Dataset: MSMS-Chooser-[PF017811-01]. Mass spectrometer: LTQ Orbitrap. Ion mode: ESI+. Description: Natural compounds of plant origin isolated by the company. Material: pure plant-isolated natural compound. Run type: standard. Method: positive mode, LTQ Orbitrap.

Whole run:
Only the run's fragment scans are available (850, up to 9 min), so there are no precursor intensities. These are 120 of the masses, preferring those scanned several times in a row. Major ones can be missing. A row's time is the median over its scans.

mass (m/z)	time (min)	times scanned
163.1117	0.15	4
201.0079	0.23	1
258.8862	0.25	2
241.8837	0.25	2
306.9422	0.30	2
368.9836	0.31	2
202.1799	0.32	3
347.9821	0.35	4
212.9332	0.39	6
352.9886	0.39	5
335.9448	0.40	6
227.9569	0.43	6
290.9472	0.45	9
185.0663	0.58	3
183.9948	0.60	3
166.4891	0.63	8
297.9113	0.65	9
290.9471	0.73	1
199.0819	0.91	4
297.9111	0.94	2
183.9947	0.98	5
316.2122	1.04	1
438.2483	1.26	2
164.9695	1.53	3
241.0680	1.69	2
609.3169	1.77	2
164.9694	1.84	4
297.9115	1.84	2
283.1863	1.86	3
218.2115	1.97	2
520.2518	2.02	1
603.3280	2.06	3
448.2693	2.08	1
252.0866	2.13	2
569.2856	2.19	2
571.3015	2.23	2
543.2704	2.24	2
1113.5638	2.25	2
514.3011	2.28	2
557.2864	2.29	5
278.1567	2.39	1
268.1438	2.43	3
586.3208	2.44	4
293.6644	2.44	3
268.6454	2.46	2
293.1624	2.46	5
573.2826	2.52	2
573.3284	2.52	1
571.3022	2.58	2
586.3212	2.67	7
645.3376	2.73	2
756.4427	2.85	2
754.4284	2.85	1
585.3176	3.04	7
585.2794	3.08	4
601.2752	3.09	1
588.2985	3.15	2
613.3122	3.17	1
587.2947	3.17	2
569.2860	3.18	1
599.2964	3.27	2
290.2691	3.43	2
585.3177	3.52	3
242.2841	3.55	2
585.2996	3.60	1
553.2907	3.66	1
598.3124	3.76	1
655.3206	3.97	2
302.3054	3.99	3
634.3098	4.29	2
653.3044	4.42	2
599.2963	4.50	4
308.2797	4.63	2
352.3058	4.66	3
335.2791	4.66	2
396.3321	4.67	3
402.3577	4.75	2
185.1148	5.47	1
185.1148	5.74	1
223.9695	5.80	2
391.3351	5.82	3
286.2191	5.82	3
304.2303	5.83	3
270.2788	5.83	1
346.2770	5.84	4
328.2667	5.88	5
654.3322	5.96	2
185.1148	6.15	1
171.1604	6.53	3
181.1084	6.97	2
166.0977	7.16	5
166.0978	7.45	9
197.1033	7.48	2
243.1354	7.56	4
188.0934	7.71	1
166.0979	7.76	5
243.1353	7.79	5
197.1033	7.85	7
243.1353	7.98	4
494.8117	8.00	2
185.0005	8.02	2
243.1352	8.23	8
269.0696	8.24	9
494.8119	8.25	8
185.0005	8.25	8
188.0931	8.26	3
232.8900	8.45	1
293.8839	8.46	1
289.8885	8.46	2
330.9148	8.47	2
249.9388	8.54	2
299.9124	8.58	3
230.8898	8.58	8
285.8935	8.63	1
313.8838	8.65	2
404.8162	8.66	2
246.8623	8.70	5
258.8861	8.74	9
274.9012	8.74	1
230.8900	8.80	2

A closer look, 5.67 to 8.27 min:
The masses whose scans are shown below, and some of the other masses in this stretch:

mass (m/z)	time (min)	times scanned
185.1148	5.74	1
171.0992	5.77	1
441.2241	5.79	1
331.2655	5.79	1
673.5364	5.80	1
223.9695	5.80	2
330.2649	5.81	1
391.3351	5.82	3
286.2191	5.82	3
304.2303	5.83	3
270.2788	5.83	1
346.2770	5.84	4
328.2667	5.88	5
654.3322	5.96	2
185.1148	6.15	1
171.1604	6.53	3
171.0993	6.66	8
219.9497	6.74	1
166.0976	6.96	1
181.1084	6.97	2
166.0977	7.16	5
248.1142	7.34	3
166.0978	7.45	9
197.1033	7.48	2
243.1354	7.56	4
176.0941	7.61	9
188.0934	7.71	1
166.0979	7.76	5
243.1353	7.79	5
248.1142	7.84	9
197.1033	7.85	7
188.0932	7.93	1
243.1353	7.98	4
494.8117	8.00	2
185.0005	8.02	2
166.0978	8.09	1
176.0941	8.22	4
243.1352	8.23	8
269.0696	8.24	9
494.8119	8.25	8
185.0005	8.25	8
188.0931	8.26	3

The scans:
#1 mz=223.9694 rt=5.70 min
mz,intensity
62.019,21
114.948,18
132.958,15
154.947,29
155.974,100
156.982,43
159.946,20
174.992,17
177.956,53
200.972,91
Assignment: Likely inorganic or metal-containing ion. Confidence 0.80.

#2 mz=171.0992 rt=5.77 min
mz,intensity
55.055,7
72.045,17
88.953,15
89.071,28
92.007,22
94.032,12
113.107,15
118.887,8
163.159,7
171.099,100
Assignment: Small ions: 113.107 C6H13N2+. No formula scored well. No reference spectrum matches.

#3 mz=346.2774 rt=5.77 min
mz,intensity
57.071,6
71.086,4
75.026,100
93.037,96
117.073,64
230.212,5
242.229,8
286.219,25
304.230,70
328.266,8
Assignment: Ion C19H40NO2S+; neutral C19H39NO2S, RDBE 1; structure open.
Peak formulas, by exact mass: 57.071 C4H9+ | 71.086 C5H11+ | 75.026 C3H7S+ | 93.037 C3H9OS+ | 117.073 C6H13S+ | 230.212 C13H28NO2+ (C6H12S lost) | 286.219 C16H32NOS+ (C3H8O lost) | 304.230 C16H34NO2S+ (C3H6 lost) | 328.266 C19H38NOS+ (H2O lost)

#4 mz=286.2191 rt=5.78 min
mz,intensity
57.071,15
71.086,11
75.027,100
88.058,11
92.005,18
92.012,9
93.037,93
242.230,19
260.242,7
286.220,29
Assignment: Precursor loses CO2 to 242.230. Small ions: 71.086 C5H11+. Formula candidates: C16H32NOS+, score 0.49. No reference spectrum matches.

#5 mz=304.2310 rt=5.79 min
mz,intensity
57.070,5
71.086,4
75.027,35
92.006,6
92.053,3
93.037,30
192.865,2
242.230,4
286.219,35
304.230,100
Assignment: Small ions: 71.086 C5H11+, 57.070 C4H9+. Formula candidates: C16H34NO2S+, score 0.50. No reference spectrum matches.

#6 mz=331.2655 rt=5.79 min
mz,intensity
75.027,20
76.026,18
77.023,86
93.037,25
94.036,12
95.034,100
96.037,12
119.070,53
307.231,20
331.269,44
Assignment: Small ions: 119.070 C5H11O3+, 77.023 C2H5O3+. No formula scored well. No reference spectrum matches.

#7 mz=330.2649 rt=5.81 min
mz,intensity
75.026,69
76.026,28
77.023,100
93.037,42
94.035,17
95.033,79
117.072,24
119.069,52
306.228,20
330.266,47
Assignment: Small ions: 77.023 C2H5O3+. No formula scored well. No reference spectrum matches.

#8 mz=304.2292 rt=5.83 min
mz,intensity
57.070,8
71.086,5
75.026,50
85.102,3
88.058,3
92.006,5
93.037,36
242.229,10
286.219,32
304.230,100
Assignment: Precursor loses H2O to 286.219. Small ions: 85.102 C6H13+, 71.086 C5H11+, 57.070 C4H9+. Formula candidates: C16H34NO2S+, score 0.13. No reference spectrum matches.

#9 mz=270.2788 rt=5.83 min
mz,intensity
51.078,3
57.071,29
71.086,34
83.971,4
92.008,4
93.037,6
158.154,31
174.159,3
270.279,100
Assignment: C17H36NO+; most likely C17H35NO as [M+H]+. No structure assigned. Confidence 0.96.
Peak formulas, by exact mass: 57.071 C4H9+ | 71.086 C5H11+ (C12H25NO lost) | 158.154 C9H20NO+ (C8H16 lost) | 270.279 C17H36NO+ precursor
Candidates for C17H35NO [M+H]+, with the chance of each: N,N-bis(2-ethylhexyl)formamide, CCCCC(CC)CN(C=O)CC(CC)CCCC, p=28% | N,N-dioctylformamide, CCCCCCCCN(C=O)CCCCCCCC, p=6% | N-octylnonanamide, CCCCCCCCNC(=O)CCCCCCCC, p=4% | other, p=62%

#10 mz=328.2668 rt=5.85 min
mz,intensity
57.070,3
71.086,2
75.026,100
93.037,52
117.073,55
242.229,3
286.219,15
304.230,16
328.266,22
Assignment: Precursor loses C3H6 to 286.219. Formula candidates: C19H38NOS+, score 0.88. Top candidate: [M+H]+ of C19H37NOS. Assuming C19H38NOS+: peaks explained: 286.219 C16H32NOS+, 117.073 C6H13S+, 93.037 C3H9OS+, 75.026 C3H7S+. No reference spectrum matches.

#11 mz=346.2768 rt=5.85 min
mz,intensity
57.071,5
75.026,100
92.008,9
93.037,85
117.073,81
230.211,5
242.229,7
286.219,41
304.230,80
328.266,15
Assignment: Precursor loses H2O to 328.266, C3H6 to 304.230. Small ions: 57.071 C4H9+. Formula candidates: C19H40NO2S+, score 0.21. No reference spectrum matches.

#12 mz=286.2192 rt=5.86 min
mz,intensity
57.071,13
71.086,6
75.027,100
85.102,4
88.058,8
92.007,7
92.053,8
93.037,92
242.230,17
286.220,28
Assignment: Formula candidates: C16H32NOS+, score 0.85. Top candidate: [M+H]+ of C16H31NOS. Assuming C16H32NOS+: peaks explained: 93.037 C3H9OS+, 92.053 C3H10NS+, 85.102 C6H13+, 75.027 C3H7S+, 71.086 C5H11+, 57.071 C4H9+. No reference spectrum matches.

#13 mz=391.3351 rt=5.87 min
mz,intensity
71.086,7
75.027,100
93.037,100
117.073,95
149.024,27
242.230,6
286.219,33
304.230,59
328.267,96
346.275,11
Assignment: Small ions: 71.086 C5H11+. No formula scored well. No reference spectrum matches.

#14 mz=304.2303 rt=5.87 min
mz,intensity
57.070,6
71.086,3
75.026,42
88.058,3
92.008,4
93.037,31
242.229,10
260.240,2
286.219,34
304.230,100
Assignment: Precursor loses H2O to 286.219. Formula candidates: C16H34NO2S+, score 0.63. Top candidate: [M+H]+ of C16H33NO2S. Assuming C16H34NO2S+: peaks explained: 286.219 C16H32NOS+, 260.240 C15H34NS+, 93.037 C3H9OS+, 75.026 C3H7S+, 71.086 C5H11+, 57.070 C4H9+. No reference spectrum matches.

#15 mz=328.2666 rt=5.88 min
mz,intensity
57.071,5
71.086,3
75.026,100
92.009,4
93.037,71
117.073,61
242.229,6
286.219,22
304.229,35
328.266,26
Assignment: Precursor loses C3H6 to 286.219. Formula candidates: C19H38NOS+, score 0.63. Top candidate: [M+H]+ of C19H37NOS. Assuming C19H38NOS+: fragment formulas: 286.219 C16H32NOS+, 117.073 C6H13S+, 93.037 C3H9OS+, 75.026 C3H7S+, 57.071 C4H9+. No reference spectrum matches.

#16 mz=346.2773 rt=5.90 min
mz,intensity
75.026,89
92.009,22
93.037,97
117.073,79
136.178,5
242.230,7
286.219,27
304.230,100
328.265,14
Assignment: Precursor loses C3H6 to 304.230. Formula candidates: C19H40NO2S+, score 0.60. Top candidate: [M+H]+ of C19H39NO2S. Assuming C19H40NO2S+: fragments: 328.265 C19H38NOS+, 304.230 C16H34NO2S+, 286.219 C16H32NOS+, 117.073 C6H13S+, 93.037 C3H9OS+, 75.026 C3H7S+. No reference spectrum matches.

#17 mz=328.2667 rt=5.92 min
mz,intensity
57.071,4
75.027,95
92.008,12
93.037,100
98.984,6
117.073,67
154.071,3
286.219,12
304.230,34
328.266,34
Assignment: Precursor loses C3H6 to 286.219. Formula candidates: C19H38NOS+, score 0.47. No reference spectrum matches.

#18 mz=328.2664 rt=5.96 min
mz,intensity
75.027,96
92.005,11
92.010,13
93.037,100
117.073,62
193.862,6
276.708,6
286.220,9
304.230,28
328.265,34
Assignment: Formula candidates: C19H38NOS+, score 0.15. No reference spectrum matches.

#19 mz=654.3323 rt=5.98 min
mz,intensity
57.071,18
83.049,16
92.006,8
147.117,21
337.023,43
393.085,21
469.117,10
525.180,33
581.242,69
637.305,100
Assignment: [M+NH4]+ of C33H50O8P2; best candidate, uncertain: CC(C)(C)c1ccc(OP2(=O)OCC3(CO2)COP(=O)(Oc2ccc(C(C)(C)C)cc2C(C)(C)C)OC3)c(C(C)(C)C)c1. Confidence 0.65. Class: Organic phosphoric acids and derivatives.
Peak formulas, by exact mass: 57.071 C4H9+ | 83.049 C5H7O+ | 147.117 C11H15+ | 337.023 C11H15O8P2+ | 393.085 C15H23O8P2+ | 469.117 C21H27O8P2+ (C12H27N lost) | 525.180 C25H35O8P2+ (C8H19N lost) | 581.242 C29H43O8P2+ (C4H11N lost) | 637.305 C33H51O8P2+ (NH3 lost)
Candidates for C33H50O8P2 [M+NH4]+, with the chance of each: CC(C)(C)c1ccc(OP2(=O)OCC3(CO2)COP(=O)(Oc2ccc(C(C)(C)C)cc2C(C)(C)C)OC3)c(C(C)(C)C)c1, p=65% | other, p=35%

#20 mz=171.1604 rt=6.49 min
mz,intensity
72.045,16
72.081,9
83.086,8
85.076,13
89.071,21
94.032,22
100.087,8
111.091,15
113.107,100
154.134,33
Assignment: C8H19N4+; most likely C8H18N4 as [M+H]+. No structure assigned. Confidence 0.83.
Peak formulas, by exact mass: 72.081 C4H10N+ (C4H9N3 lost) | 83.086 C6H11+ (C2H8N4 lost) | 85.076 C4H9N2+ (C4H10N2 lost) | 100.087 C4H10N3+ (C4H9N lost) | 111.091 C6H11N2+ (C2H8N2 lost) | 113.107 C6H13N2+ (C2H6N2 lost) | 154.134 C8H16N3+ (NH3 lost)

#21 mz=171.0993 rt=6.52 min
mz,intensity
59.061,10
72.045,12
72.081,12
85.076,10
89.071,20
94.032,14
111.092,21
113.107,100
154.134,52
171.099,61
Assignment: Small ions: 113.107 C6H13N2+, 111.092 C6H11N2+. No formula scored well. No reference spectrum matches.

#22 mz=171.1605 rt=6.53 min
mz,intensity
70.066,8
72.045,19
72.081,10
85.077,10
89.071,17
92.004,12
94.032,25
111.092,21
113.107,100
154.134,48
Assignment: C8H19N4+; most likely C8H18N4 as [M+H]+. No structure assigned. Confidence 0.84.
Peak formulas, by exact mass: 70.066 C4H8N+ (C4H11N3 lost) | 72.081 C4H10N+ (C4H9N3 lost) | 85.077 C4H9N2+ (C4H10N2 lost) | 111.092 C6H11N2+ (C2H8N2 lost) | 113.107 C6H13N2+ (C2H6N2 lost) | 154.134 C8H16N3+ (NH3 lost)

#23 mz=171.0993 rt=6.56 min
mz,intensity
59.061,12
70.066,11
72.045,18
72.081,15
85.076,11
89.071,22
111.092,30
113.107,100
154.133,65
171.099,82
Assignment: Small ions: 113.107 C6H13N2+, 111.092 C6H11N2+. No formula scored well. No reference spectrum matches.

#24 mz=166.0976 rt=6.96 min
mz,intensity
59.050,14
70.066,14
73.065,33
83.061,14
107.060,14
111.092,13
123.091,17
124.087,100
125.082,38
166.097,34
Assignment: C8H12N3O+; most likely C8H11N3O as [M+H]+. No structure assigned. Confidence 0.91.
Peak formulas, by exact mass: 59.050 C3H7O+ (C5H5N3 lost) | 70.066 C4H8N+ (C4H4N2O lost) | 73.065 C4H9O+ (C4H3N3 lost) | 83.061 C4H7N2+ (C4H5NO lost) | 107.060 C6H7N2+ (C2H5NO lost) | 111.092 C6H11N2+ (C2HNO lost) | 123.091 C7H11N2+ (HNCO lost) | 124.087 C6H10N3+ (C2H2O lost) | 166.097 C8H12N3O+ precursor

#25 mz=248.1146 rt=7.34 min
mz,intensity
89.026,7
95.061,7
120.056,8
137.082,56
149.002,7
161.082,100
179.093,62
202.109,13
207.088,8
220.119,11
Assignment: Ion formula probably C11H14N5O2+. Confidence 0.61.
Peak formulas, by exact mass: 95.061 C5H7N2+ (C6H7N3O2 lost) | 120.056 C6H6N3+ (C5H8N2O2 lost) | 137.082 C6H9N4+ (C5H5NO2 lost) | 161.082 C8H9N4+ (C3H5NO2 lost) | 179.093 C8H11N4O+ (C3H3NO lost) | 202.109 C10H12N5+ (CH2O2 lost) | 207.088 C9H11N4O2+ (C2H3N lost) | 220.119 C10H14N5O+ (CO lost)

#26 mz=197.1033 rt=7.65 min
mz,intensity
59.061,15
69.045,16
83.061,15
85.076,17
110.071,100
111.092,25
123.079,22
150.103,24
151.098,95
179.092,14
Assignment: Composition C8H13N4O2+; not identified further. Confidence 0.99.
Peak formulas, by exact mass: 59.061 C2H7N2+ (C6H6N2O2 lost) | 69.045 C3H5N2+ (C5H8N2O2 lost) | 83.061 C4H7N2+ (C4H6N2O2 lost) | 85.076 C4H9N2+ (C4H4N2O2 lost) | 110.071 C5H8N3+ (C3H5NO2 lost) | 111.092 C6H11N2+ (C2H2N2O2 lost) | 123.079 C6H9N3+• | 151.098 C7H11N4+ (CH2O2 lost) | 179.092 C8H11N4O+ (H2O lost)

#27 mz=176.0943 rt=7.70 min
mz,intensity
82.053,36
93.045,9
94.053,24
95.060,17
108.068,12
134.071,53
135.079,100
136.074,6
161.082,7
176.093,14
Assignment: Composition C8H10N5+; not identified further. Confidence 0.99.
Peak formulas, by exact mass: 93.045 C5H5N2+ (C3H5N3 lost) | 94.053 C5H6N2+• | 95.060 C5H7N2+ (C3H3N3 lost) | 108.068 C6H8N2+• | 134.071 C7H8N3+ (CH2N2 lost) | 135.079 C7H9N3+• | 176.093 C8H10N5+ precursor

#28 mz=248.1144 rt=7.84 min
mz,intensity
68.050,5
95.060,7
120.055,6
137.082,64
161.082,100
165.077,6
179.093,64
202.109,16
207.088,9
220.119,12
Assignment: Ion formula probably C11H14N5O2+. Confidence 0.61.
Peak formulas, by exact mass: 68.050 C4H6N+ (C7H8N4O2 lost) | 95.060 C5H7N2+ (C6H7N3O2 lost) | 120.055 C6H6N3+ (C5H8N2O2 lost) | 137.082 C6H9N4+ (C5H5NO2 lost) | 161.082 C8H9N4+ (C3H5NO2 lost) | 165.077 C7H9N4O+ (C4H5NO lost) | 179.093 C8H11N4O+ (C3H3NO lost) | 202.109 C10H12N5+ (CH2O2 lost) | 207.088 C9H11N4O2+ (C2H3N lost) | 220.119 C10H14N5O+ (CO lost)

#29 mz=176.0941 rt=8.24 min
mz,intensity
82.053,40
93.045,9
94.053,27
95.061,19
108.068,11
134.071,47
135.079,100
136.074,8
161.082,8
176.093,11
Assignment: Composition C8H10N5+; not identified further. Confidence 0.99.
Peak formulas, by exact mass: 93.045 C5H5N2+ (C3H5N3 lost) | 94.053 C5H6N2+• | 95.061 C5H7N2+ (C3H3N3 lost) | 108.068 C6H8N2+• | 134.071 C7H8N3+ (CH2N2 lost) | 135.079 C7H9N3+• | 176.093 C8H10N5+ precursor

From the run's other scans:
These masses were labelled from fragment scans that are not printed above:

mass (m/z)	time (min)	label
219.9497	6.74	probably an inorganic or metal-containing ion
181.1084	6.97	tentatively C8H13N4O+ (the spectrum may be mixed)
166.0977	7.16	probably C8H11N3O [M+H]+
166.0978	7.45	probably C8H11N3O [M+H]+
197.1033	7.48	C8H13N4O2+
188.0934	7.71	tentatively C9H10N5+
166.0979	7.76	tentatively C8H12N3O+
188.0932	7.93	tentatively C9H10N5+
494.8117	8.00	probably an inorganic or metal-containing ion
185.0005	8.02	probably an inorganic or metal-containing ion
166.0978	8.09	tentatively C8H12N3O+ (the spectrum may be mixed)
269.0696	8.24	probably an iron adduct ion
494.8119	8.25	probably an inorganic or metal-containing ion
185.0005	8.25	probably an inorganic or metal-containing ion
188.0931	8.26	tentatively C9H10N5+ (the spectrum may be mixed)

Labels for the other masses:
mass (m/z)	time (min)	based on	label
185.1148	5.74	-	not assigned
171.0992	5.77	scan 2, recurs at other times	not assigned (perhaps background, or a peak's tail)
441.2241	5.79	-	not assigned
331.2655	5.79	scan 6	not assigned
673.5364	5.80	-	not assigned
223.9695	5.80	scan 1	probably an inorganic or metal-containing ion
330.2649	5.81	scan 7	not assigned
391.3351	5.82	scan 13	not assigned
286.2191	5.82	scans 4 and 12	not assigned
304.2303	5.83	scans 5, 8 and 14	not assigned
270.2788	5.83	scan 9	probably C17H35NO [M+H]+
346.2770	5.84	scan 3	C19H40NO2S+
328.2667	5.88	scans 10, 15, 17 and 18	not assigned
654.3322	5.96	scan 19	tentatively CC(C)(C)c1ccc(OP2(=O)OCC3(CO2)COP(=O)(Oc2ccc(C(C)(C)C)cc2C(C)(C)C)OC3)c(C(C)(C)C)c1, C33H50O8P2 [M+NH4]+, usually a lab contaminant
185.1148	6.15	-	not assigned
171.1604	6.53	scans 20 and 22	probably C8H18N4 [M+H]+
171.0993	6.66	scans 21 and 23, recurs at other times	not assigned (perhaps background, or a peak's tail)
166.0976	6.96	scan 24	probably C8H11N3O [M+H]+
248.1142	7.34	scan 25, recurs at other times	tentatively C11H14N5O2+ (perhaps background, or a peak's tail)
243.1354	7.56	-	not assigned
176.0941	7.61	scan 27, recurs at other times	C8H10N5+ (perhaps background, or a peak's tail)
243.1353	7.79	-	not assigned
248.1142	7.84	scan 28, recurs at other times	tentatively C11H14N5O2+ (perhaps background, or a peak's tail)
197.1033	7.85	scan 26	C8H13N4O2+
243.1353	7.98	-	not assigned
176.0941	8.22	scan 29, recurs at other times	C8H10N5+ (perhaps background, or a peak's tail)
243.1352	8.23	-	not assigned